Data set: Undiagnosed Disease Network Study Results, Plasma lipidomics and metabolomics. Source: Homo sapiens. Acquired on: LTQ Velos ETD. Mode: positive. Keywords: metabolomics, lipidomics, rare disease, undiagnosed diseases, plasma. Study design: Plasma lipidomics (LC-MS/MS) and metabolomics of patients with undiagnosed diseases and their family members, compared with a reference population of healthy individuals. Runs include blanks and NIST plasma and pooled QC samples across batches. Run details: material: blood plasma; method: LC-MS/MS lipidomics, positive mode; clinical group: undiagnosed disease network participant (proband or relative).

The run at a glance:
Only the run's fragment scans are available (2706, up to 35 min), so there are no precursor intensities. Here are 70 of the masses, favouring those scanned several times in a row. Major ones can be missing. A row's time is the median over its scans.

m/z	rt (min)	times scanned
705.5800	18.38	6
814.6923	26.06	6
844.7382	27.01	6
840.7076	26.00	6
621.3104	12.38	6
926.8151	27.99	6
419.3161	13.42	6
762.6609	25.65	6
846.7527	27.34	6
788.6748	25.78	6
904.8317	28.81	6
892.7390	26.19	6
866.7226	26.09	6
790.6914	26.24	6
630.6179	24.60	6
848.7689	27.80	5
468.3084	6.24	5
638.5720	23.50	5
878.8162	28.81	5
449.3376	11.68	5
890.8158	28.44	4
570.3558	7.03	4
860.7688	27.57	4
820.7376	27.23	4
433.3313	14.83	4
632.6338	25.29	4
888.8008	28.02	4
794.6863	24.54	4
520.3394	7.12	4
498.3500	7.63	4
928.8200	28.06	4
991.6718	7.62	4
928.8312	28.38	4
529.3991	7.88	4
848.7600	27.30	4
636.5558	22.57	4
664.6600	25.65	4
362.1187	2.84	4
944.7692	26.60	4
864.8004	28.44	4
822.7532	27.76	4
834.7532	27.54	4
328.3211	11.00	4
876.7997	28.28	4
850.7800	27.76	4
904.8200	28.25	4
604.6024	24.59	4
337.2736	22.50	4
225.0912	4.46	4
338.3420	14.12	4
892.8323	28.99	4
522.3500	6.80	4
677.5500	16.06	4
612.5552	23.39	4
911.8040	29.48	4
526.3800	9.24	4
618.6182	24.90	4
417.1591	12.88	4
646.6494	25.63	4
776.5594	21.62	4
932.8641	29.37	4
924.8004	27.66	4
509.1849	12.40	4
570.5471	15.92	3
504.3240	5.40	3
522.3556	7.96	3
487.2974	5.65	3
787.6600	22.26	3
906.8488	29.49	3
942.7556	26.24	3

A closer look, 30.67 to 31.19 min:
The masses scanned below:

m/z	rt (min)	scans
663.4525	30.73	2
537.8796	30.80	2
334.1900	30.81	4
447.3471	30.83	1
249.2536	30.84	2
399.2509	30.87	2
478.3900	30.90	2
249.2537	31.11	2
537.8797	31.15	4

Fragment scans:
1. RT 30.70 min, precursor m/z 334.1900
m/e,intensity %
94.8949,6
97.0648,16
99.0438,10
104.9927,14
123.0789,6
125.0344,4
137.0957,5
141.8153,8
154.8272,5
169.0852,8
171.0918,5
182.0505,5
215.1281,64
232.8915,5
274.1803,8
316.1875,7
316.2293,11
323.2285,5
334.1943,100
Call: Fragments with one fitting formula: 171.0918 C11H11N2+, 125.0344 C5H5N2O2+, 97.0648 C6H9O+.

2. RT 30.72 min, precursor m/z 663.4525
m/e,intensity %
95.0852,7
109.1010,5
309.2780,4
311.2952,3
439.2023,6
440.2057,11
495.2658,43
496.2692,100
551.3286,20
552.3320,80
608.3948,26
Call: Likely Tris(2,4-di-tert-butylphenyl)phosphate, CC(C)(C)c1ccc(OP(=O)(Oc2ccc(C(C)(C)C)cc2C(C)(C)C)Oc2ccc(C(C)(C)C)cc2C(C)(C)C)c(C(C)(C)C)c1 (C42H63O4P, [M+H]+).

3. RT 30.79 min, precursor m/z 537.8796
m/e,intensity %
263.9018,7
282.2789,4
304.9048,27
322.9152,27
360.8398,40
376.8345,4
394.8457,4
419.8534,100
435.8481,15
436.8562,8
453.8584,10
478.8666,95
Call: Likely inorganic or metal-containing ion. Confidence 0.80.

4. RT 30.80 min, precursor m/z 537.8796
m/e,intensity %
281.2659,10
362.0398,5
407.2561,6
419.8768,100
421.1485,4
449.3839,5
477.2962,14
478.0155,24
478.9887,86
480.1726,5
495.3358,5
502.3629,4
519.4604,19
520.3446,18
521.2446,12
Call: Likely inorganic or metal-containing ion. This scan alone may not settle the call. Confidence 0.78.

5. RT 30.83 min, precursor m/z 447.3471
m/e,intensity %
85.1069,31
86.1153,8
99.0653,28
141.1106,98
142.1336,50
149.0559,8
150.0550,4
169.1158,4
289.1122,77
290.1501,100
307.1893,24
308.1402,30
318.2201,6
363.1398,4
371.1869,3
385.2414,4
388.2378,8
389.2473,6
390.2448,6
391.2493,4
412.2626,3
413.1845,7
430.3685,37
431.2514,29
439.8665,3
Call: Best ion formula, uncertain: C28H47O4+. Much of the strong signal is not assigned to this ion.

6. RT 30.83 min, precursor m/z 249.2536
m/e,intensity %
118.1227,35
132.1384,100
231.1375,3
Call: Fragments with one fitting formula: 132.1384 C7H18NO+, 118.1227 C6H16NO+.

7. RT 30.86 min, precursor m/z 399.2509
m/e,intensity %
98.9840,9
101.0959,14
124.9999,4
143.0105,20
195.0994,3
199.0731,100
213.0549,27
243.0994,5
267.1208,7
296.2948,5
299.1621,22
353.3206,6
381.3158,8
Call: Likely Tri(butoxyethyl)phosphate, CCCCOCCOP(=O)(OCCOCCCC)OCCOCCCC (C18H39O7P, [M+H]+). Confidence 0.89. Likely class: Organic phosphoric acids and derivatives.
Chance of each structure for C18H39O7P [M+H]+: Tri(butoxyethyl)phosphate, CCCCOCCOP(=O)(OCCOCCCC)OCCOCCCC: 89%; other: 11%
Peak assignments: m/z 98.9840 H4O4P+; m/z 101.0959 C6H13O+; m/z 124.9999 C2H6O4P+; m/z 143.0105 C2H8O5P+; m/z 199.0731 C6H16O5P+; m/z 243.0994 C8H20O6P+; m/z 299.1621 C12H28O6P+

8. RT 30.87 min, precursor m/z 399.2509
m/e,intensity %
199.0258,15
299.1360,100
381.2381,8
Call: The ion is C18H40O7P+. This scan alone may not settle the call. Much of the strong signal is not assigned to this ion.

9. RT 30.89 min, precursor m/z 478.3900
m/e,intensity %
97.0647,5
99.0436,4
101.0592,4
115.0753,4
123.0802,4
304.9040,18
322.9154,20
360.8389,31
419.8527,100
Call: Best ion formula, uncertain: C29H52NO4+. This scan alone may not settle the call. Much of the strong signal is not assigned to this ion.

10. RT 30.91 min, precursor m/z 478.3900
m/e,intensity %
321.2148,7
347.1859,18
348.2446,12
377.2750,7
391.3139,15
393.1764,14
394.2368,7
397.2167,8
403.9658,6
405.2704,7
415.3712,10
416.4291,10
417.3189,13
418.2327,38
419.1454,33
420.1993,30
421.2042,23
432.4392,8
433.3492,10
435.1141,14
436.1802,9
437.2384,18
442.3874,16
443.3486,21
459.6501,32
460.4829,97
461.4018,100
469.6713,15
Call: Best ion formula, uncertain: C29H52NO4+. This scan alone may not settle the call.

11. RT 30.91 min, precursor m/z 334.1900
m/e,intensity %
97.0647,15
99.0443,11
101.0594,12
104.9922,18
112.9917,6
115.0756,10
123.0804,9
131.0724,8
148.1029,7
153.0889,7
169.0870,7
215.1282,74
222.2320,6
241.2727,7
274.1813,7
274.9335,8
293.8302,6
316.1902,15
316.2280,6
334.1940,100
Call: Fragments with one fitting formula: 123.0804 C8H11O+, 115.0756 C6H11O2+, 99.0443 C5H7O2+.

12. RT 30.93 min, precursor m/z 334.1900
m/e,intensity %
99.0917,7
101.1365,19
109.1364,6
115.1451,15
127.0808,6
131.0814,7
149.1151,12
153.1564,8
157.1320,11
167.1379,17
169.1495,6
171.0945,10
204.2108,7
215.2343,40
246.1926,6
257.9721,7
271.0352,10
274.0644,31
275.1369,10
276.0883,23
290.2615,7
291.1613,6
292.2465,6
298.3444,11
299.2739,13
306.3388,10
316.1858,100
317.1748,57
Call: Fragments with one fitting formula: 131.0814 C5H11N2O2+, 99.0917 C5H11N2+.

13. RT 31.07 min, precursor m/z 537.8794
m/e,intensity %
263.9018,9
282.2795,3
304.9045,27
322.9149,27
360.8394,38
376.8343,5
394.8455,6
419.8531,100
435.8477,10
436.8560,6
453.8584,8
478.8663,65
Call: Likely inorganic or metal-containing ion. Confidence 0.80.

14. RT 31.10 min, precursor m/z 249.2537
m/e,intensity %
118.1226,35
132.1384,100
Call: Fragments with one fitting formula: 132.1384 C7H18NO+, 118.1226 C6H16NO+.

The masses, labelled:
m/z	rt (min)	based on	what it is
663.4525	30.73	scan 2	likely Tris(2,4-di-tert-butylphenyl)phosphate, C42H63O4P [M+H]+, usually a lab contaminant
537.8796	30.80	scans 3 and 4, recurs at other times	probably an inorganic or metal-containing ion (perhaps background, or a peak's tail)
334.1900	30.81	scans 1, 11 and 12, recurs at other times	unlabelled (perhaps background, or a peak's tail)
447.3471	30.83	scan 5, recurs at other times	tentatively C28H47O4+ (the spectrum may be mixed) (perhaps background, or a peak's tail)
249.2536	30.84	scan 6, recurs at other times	unlabelled (perhaps background, or a peak's tail)
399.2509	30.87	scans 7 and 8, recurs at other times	likely Tri(butoxyethyl)phosphate, C18H39O7P [M+H]+, usually a lab contaminant (perhaps background, or a peak's tail)
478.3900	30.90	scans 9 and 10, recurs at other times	tentatively C29H52NO4+ (the spectrum may be mixed) (perhaps background, or a peak's tail)
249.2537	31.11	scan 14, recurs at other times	unlabelled (perhaps background, or a peak's tail)
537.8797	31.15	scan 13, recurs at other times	probably an inorganic or metal-containing ion (perhaps background, or a peak's tail)